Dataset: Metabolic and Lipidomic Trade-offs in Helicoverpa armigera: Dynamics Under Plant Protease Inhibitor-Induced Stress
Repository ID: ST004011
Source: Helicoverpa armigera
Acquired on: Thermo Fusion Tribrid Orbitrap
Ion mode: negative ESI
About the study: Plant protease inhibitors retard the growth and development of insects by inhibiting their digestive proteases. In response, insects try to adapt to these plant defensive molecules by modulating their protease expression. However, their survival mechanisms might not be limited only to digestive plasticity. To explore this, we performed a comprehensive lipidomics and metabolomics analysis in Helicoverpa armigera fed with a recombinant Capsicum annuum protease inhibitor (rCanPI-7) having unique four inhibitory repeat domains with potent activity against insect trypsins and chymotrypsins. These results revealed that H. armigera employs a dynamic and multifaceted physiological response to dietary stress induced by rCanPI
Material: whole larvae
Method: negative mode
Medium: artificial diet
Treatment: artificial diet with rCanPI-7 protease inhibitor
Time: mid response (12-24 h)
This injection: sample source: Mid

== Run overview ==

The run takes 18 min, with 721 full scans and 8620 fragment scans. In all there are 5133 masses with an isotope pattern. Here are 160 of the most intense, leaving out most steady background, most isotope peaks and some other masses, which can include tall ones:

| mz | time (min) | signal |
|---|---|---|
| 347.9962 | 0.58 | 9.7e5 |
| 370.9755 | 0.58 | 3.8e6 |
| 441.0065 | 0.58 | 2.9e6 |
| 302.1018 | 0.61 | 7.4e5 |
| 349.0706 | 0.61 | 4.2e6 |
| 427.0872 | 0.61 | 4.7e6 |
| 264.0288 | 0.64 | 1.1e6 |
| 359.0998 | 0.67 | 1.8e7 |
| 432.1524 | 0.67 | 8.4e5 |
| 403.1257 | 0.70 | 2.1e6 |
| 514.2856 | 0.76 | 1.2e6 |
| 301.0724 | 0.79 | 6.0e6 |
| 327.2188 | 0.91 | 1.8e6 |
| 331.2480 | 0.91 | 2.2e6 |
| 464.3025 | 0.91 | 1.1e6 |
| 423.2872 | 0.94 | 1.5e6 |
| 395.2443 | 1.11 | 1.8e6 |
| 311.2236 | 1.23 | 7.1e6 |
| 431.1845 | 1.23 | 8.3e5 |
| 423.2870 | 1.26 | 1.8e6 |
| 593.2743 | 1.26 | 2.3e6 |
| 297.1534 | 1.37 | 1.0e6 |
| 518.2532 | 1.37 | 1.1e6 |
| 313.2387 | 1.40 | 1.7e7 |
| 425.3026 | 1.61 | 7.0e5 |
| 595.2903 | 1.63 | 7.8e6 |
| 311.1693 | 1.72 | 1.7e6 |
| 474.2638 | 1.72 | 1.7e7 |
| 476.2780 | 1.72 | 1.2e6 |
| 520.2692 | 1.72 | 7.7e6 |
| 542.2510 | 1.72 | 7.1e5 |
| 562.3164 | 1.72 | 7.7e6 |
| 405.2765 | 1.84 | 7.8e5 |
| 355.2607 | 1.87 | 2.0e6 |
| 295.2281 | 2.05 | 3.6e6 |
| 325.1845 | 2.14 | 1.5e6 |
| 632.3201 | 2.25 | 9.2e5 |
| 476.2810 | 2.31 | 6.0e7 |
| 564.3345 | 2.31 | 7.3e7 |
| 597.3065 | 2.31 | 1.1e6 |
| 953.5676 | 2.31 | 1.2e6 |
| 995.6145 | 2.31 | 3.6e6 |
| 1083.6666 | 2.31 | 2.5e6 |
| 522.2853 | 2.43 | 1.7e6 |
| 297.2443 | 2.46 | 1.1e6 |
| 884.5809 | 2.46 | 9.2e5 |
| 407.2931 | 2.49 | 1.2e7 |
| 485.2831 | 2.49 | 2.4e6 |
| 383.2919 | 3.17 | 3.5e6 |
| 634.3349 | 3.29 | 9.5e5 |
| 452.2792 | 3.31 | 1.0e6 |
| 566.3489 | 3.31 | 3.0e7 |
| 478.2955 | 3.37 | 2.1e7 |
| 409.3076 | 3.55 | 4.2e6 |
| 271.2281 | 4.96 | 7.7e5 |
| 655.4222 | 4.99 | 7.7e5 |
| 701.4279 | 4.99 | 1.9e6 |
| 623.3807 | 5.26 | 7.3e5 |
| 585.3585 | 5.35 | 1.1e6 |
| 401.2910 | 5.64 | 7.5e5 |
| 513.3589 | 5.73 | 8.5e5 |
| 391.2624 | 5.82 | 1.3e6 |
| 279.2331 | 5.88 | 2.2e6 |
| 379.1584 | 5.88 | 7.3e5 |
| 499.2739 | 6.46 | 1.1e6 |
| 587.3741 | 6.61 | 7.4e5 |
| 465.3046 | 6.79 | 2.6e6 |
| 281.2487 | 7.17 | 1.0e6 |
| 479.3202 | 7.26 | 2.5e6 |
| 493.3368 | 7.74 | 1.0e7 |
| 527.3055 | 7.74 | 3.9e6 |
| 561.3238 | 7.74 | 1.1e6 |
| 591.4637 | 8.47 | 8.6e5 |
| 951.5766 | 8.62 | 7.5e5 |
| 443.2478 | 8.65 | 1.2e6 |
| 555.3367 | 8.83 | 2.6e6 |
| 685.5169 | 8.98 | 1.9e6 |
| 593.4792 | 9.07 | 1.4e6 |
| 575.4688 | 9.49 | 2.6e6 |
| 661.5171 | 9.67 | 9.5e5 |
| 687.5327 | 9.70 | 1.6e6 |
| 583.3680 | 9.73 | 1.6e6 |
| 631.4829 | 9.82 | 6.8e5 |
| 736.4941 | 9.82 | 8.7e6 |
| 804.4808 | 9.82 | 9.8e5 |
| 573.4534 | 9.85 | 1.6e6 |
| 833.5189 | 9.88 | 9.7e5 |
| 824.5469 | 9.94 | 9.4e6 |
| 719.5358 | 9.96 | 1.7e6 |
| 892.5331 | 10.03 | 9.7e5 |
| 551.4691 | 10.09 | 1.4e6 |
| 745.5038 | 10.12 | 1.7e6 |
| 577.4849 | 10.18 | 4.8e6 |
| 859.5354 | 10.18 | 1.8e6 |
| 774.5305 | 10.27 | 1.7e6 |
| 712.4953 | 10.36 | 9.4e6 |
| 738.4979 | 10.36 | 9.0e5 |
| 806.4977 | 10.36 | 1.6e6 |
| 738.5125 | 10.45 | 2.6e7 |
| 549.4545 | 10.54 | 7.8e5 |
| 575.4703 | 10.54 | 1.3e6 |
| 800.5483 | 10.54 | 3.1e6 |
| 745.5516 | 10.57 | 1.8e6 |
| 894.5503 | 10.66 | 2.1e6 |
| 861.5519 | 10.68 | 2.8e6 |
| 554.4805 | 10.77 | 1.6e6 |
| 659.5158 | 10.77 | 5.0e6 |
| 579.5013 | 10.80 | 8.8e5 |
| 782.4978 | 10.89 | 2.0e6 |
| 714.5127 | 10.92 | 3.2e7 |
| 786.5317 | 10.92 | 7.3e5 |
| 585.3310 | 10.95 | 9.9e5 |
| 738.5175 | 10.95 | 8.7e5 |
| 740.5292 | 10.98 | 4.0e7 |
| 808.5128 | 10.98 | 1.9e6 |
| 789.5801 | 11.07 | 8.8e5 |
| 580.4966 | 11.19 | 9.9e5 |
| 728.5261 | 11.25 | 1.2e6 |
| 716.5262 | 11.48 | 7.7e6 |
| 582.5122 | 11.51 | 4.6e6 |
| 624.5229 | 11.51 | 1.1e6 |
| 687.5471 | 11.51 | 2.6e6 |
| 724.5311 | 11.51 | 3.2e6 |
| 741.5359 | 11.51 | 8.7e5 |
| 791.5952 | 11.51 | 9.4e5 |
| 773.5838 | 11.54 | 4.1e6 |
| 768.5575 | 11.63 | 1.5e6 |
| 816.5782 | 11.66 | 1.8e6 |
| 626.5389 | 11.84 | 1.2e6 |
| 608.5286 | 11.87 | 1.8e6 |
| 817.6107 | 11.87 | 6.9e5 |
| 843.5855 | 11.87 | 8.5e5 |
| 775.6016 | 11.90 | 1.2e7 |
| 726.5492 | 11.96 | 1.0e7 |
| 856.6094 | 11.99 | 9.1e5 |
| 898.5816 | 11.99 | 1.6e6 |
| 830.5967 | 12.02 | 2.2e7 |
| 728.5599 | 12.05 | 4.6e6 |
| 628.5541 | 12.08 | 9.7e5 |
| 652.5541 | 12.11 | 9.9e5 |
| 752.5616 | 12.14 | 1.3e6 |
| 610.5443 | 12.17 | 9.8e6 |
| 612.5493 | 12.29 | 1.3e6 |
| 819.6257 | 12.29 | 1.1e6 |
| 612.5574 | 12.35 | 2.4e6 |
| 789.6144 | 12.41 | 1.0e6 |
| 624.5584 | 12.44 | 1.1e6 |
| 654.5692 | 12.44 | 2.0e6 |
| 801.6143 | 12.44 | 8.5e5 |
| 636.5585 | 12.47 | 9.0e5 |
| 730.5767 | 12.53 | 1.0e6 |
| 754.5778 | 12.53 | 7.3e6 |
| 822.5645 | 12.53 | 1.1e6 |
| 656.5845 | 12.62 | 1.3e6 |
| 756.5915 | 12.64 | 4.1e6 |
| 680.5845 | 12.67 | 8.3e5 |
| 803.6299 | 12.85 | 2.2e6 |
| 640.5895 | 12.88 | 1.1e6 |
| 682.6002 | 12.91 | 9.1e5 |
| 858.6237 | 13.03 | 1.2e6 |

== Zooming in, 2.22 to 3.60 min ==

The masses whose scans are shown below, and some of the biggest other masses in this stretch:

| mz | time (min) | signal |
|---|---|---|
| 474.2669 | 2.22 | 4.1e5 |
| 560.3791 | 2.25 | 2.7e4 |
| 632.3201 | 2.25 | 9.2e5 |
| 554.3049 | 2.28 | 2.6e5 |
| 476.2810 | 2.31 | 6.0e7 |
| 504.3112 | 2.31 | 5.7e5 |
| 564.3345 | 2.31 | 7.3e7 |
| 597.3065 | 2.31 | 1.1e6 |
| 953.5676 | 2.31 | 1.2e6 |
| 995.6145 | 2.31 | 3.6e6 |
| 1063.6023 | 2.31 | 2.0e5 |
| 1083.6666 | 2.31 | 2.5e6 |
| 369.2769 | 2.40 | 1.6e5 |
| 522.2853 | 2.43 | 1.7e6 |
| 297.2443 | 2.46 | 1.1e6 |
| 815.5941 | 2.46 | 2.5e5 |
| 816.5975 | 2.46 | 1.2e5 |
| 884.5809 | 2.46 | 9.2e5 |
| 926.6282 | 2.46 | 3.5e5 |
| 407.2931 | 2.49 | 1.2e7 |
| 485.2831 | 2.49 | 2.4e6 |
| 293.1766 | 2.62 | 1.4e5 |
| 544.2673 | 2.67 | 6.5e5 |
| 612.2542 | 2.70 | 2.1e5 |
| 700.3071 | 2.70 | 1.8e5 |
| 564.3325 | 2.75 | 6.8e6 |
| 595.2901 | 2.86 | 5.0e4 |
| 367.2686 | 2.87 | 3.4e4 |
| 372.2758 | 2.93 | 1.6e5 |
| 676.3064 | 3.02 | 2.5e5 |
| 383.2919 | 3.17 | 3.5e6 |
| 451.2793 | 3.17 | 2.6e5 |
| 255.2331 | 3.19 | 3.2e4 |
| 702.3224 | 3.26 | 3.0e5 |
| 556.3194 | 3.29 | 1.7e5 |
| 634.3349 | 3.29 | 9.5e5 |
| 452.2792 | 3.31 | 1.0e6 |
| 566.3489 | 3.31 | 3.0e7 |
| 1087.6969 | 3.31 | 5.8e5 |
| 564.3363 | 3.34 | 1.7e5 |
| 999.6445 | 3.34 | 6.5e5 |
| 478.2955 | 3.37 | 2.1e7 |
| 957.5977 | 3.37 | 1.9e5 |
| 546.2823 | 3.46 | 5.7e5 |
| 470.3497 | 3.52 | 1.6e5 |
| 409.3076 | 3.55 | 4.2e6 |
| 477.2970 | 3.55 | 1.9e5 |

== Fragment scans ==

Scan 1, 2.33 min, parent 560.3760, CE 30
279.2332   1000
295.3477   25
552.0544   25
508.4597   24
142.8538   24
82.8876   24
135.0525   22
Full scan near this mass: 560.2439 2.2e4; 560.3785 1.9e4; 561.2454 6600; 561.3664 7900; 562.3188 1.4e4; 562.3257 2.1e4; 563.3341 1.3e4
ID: Candidate ion formulas, none certain: C36H50NO4- 0.43. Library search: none. The spectrum may be mixed.

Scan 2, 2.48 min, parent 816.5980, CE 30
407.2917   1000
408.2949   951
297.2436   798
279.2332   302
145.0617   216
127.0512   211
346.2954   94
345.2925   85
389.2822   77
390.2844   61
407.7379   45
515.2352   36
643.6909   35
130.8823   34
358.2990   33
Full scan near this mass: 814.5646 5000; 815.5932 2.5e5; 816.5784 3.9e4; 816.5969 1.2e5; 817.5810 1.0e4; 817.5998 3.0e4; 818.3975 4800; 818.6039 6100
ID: Formula: undetermined. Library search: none.

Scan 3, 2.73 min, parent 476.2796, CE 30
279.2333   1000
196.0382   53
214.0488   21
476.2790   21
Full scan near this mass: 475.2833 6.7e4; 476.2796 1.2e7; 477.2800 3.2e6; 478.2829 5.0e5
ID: Likely formula C23H44NO7P ([M-H]-, ion C23H43NO7P-). Estimated probability 1.00. Likely class: Glycerophospholipids.
Assigned peaks:
  196.0382 C5H11NO5P-
  279.2333 C18H31O2- (loss of C5H12NO5P)
  476.2790 C23H43NO7P- precursor

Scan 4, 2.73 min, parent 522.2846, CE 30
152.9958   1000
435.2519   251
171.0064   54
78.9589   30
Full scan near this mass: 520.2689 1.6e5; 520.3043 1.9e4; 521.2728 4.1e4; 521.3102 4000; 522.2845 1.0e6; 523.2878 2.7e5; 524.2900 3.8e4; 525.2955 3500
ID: Composition C24H45NO9P-; not identified further. Estimated probability 1.00.
Assigned peaks:
  152.9958 C3H6O5P-
  171.0064 C3H8O6P-
  435.2519 C21H40O7P- (loss of C3H5NO2)

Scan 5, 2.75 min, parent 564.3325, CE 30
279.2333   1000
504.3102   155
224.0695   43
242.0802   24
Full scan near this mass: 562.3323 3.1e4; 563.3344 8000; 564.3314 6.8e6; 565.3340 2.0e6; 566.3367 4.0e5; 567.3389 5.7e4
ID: Likely formula C26H50NO7P ([M+HCOO]-, ion C27H51NO9P-). Estimated probability 1.00. Likely class: Glycerophospholipids.
Assigned peaks:
  224.0695 C7H15NO5P-
  279.2333 C18H31O2-
  504.3102 C25H47NO7P- (loss of C2H4O2)

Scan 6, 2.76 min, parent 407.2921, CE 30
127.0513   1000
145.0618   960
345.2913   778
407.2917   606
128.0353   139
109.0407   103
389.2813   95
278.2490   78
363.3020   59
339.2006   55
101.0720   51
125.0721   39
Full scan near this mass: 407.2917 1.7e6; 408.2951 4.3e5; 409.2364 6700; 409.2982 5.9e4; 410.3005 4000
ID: Composition C23H39N2O4-; not identified further. Estimated probability 1.00. Likely class: Carboxylic acids and derivatives.
Assigned peaks:
  101.0720 C4H9N2O-
  109.0407 C5H5N2O-
  127.0513 C5H7N2O2-
  128.0353 C5H6NO3-
  145.0618 C5H9N2O3-
  278.2490 C18H32NO- (loss of C5H7NO3)
  345.2913 C22H37N2O- (loss of CH2O3)
  363.3020 C22H39N2O2- (loss of CO2)
  389.2813 C23H37N2O3- (loss of H2O)
  407.2917 C23H39N2O4- precursor

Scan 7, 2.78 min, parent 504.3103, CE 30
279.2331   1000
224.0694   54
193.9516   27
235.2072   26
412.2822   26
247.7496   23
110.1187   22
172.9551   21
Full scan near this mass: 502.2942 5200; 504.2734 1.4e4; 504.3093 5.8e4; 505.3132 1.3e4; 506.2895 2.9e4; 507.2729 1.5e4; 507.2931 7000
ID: Tentative composition C25H47NO7P-. Estimated probability 0.54.
Assigned peaks:
  224.0694 C7H15NO5P-
  279.2331 C18H31O2-

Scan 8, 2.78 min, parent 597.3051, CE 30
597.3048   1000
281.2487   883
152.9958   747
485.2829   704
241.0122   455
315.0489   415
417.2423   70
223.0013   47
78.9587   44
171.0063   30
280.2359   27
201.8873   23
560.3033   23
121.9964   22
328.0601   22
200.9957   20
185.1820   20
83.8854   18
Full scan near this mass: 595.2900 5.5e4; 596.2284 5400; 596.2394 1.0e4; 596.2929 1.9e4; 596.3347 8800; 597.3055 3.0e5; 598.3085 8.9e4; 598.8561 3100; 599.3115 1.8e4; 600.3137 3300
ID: Level 3: LPI 18:1 | C27H51O12P | [M-H]-. The chain is known only by its carbons and double bonds.
Assigned peaks:
  78.9587 O3P-
  152.9958 C3H6O5P-
  223.0013 C6H8O7P-
  241.0122 C6H10O8P-
  281.2487 C18H33O2-
  315.0489 C9H16O10P-
  417.2423 C21H38O6P- (loss of C6H12O6)
  597.3048 C27H50O12P- precursor

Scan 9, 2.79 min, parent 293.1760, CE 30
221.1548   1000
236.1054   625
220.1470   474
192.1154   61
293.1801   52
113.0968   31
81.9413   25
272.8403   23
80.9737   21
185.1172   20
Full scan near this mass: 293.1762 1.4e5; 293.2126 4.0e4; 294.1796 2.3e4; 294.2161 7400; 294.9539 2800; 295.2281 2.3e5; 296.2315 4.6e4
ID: Formula only (level 4): ion C17H25O4-; adduct uncertain.
Assigned peaks:
  220.1470 C14H20O2-•
  221.1548 C14H21O2- (loss of C3H4O2)
  236.1054 C13H16O4-•

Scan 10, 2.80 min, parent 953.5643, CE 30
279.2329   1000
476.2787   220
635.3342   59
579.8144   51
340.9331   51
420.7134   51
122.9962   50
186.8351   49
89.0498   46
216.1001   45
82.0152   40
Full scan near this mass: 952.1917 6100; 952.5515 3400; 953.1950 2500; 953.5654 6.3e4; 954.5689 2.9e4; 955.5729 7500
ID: Comes out with scan 3, and together they fit one molecule, C23H44NO7P, as [M-H]- there and [2M-H]- here. So this ion is probably C46H87N2O14P2-.
Assigned peaks:
  216.1001 C6H19NO5P-
  279.2329 C18H31O2-
  476.2787 C23H43NO7P-

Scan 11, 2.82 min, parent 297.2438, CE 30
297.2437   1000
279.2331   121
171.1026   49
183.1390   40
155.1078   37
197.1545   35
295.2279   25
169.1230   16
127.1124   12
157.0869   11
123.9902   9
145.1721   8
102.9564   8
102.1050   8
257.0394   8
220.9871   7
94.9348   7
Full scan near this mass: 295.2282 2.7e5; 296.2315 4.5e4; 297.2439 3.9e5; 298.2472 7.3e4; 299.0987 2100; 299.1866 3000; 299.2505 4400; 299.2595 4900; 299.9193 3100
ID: Composition C18H33O3-; not identified further. Estimated probability 1.00. Likely class: Fatty Acyls.
Assigned peaks:
  127.1124 C8H15O- (loss of C10H18O2)
  155.1078 C9H15O2- (loss of C9H18O)
  157.0869 C8H13O3- (loss of C10H20)
  169.1230 C10H17O2- (loss of C8H16O)
  171.1026 C9H15O3- (loss of C9H18)
  183.1390 C11H19O2- (loss of C7H14O)
  197.1545 C12H21O2- (loss of C6H12O)
  279.2331 C18H31O2- (loss of H2O)
  297.2437 C18H33O3- precursor

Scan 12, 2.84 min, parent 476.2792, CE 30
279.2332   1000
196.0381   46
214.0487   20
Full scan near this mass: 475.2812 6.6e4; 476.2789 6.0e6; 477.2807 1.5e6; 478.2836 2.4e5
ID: Likely formula C23H44NO7P ([M-H]-, ion C23H43NO7P-). Estimated probability 1.00.
Assigned peaks:
  196.0381 C5H11NO5P-
  279.2332 C18H31O2- (loss of C5H12NO5P)

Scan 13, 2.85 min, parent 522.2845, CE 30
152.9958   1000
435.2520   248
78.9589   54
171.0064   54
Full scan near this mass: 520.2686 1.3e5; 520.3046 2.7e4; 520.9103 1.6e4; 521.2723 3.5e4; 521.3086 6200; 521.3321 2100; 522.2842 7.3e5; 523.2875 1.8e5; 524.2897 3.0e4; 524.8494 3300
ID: Composition C24H45NO9P-; not identified further. Estimated probability 1.00. Likely class: Glycerophospholipids.
Assigned peaks:
  78.9589 O3P-
  152.9958 C3H6O5P-
  171.0064 C3H8O6P-
  435.2520 C21H40O7P- (loss of C3H5NO2)

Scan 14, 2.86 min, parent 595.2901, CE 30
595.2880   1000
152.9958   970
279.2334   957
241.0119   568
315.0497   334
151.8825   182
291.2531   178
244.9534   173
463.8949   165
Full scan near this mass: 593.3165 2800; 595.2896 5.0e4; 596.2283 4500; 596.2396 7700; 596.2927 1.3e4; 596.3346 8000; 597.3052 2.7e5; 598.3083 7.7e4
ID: Level 3: LPI 18:2 | C27H49O12P | [M-H]-.
Assigned peaks:
  152.9958 C3H6O5P-
  241.0119 C6H10O8P-
  279.2334 C18H31O2-
  291.2531 C16H35O4-
  315.0497 C9H16O10P-
  595.2880 C27H48O12P- precursor

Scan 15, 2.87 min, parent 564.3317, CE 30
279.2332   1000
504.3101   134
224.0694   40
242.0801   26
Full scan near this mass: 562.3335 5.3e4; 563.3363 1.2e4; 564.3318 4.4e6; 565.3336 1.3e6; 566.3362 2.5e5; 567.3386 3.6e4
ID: Likely formula C26H50NO7P ([M+HCOO]-, ion C27H51NO9P-). Estimated probability 1.00. Likely class: Glycerophospholipids.
Assigned peaks:
  279.2332 C18H31O2-
  504.3101 C25H47NO7P- (loss of C2H4O2)

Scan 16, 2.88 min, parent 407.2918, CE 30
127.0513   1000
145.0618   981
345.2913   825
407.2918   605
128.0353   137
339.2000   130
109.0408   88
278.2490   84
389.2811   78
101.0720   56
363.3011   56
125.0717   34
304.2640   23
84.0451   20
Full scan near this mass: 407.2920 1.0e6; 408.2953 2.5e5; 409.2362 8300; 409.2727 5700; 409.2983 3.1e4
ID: Composition C23H39N2O4-; not identified further. Estimated probability 1.00. Likely class: Carboxylic acids and derivatives.
Assigned peaks:
  101.0720 C4H9N2O-
  109.0408 C5H5N2O-
  127.0513 C5H7N2O2-
  128.0353 C5H6NO3-
  145.0618 C5H9N2O3-
  278.2490 C18H32NO- (loss of C5H7NO3)
  345.2913 C22H37N2O- (loss of CH2O3)
  363.3011 C22H39N2O2- (loss of CO2)
  389.2811 C23H37N2O3- (loss of H2O)
  407.2918 C23H39N2O4- precursor

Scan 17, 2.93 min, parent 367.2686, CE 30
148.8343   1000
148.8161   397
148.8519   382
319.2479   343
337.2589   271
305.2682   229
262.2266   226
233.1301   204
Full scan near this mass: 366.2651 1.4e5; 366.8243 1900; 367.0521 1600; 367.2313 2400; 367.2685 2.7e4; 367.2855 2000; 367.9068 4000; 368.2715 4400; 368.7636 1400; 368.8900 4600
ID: Composition C21H36NO4-; not identified further. What was isolated is the M+1 isotope of that ion.

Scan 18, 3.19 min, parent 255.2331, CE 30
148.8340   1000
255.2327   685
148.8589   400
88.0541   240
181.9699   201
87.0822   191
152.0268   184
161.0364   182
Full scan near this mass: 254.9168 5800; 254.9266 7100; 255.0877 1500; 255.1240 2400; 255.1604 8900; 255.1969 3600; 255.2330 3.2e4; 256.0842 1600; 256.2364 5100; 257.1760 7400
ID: Tentative composition C16H31O2-. May be an in-source fragment. Some main peaks are unassigned, so the spectrum may be mixed.

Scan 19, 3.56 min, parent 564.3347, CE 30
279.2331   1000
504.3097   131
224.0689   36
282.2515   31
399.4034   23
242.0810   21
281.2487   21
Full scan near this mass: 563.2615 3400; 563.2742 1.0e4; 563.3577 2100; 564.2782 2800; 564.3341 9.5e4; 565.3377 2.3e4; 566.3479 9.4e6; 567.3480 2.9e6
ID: Likely formula C26H50NO7P ([M+HCOO]-, ion C27H51NO9P-). Estimated probability 0.99. Likely class: Glycerophospholipids.
Assigned peaks:
  279.2331 C18H31O2-
  504.3097 C25H47NO7P- (loss of C2H4O2)

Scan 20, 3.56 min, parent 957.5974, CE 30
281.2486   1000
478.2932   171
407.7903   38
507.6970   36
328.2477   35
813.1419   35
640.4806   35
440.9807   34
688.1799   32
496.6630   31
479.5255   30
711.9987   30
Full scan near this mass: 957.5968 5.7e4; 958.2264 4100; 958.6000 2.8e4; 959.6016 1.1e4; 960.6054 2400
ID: Composition C46H91N2O14P2-; not identified further. Estimated probability 0.98. Likely class: Glycerophospholipids. This ion alone may not settle the call.
Assigned peaks:
  281.2486 C18H33O2-
  478.2932 C23H45NO7P-

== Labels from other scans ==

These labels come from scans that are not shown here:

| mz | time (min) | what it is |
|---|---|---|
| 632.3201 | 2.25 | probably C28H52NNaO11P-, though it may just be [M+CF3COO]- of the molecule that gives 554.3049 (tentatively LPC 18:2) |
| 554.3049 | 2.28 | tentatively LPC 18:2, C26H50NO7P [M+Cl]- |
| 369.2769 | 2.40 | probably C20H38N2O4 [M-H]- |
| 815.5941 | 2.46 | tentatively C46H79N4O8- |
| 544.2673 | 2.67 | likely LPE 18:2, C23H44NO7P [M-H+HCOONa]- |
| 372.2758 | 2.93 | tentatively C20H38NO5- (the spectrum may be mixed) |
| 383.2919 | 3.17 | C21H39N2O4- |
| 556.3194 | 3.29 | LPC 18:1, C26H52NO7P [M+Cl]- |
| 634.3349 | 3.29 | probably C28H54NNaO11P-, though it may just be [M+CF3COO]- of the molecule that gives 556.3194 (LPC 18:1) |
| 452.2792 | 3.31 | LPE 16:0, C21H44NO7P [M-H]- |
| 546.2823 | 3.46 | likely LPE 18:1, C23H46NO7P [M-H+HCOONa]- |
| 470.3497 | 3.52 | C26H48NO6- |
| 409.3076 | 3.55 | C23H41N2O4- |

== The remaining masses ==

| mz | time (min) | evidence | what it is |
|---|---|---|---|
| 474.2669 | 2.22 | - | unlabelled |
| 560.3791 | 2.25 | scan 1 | unlabelled |
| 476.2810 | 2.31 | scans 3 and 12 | probably C23H44NO7P [M-H]- |
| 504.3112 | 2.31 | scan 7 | tentatively C25H47NO7P- |
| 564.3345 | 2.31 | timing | probably [M+HCOO]- of the molecule that gives 554.3049 (tentatively LPC 18:2) |
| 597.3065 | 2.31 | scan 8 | LPI 18:1, C27H51O12P [M-H]- |
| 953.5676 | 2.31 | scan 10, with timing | probably [2M-H]- of the molecule that gives 476.2810 (C23H44NO7P) |
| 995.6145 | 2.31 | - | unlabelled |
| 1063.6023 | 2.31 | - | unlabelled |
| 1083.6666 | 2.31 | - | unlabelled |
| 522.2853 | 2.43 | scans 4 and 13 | C24H45NO9P- |
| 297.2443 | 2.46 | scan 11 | C18H33O3- |
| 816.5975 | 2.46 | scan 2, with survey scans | probably an isotope peak of 815.5941 |
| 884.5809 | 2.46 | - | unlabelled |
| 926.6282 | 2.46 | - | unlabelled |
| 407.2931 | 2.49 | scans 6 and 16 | C23H39N2O4- |
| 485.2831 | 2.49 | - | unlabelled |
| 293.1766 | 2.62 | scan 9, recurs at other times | C17H25O4- (perhaps background, or a peak's tail) |
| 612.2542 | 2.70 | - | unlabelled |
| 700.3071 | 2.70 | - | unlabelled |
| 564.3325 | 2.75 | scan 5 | probably C26H50NO7P [M+HCOO]- |
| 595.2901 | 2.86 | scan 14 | LPI 18:2, C27H49O12P [M-H]- |
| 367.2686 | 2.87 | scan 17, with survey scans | probably an isotope peak of 366.2653 |
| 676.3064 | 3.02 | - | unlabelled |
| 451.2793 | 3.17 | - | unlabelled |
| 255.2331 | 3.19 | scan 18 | tentatively C16H31O2- (the spectrum may be mixed) |
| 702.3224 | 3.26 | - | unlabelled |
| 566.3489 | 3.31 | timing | probably [M+HCOO]- of the molecule that gives 556.3194 (LPC 18:1) |
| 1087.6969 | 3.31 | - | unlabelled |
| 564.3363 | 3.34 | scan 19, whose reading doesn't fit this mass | unlabelled |
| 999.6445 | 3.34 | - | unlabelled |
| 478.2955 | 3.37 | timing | probably [M-H]- of the molecule that gives 546.2823 (likely LPE 18:1) |
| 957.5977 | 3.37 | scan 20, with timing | probably [2M-H]- of the molecule that gives 546.2823 (likely LPE 18:1) |
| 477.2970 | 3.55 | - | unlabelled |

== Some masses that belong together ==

- At 2.28 min, 2 masses probably come from one molecule, tentatively LPC 18:2 (C26H50NO7P): 554.3049 [M+Cl]- and 564.3345 [M+HCOO]-.
- At 2.31 min, 2 masses probably come from one molecule, C23H44NO7P: 476.2810 [M-H]- and 953.5676 [2M-H]-.
- At 3.29 min, 2 masses probably come from one molecule, LPC 18:1 (C26H52NO7P): 556.3194 [M+Cl]- and 566.3489 [M+HCOO]-.
- At 3.46 min, 3 masses probably come from one molecule, likely LPE 18:1 (C23H46NO7P): 546.2823 [M-H+HCOONa]-, 478.2955 [M-H]- and 957.5977 [2M-H]-.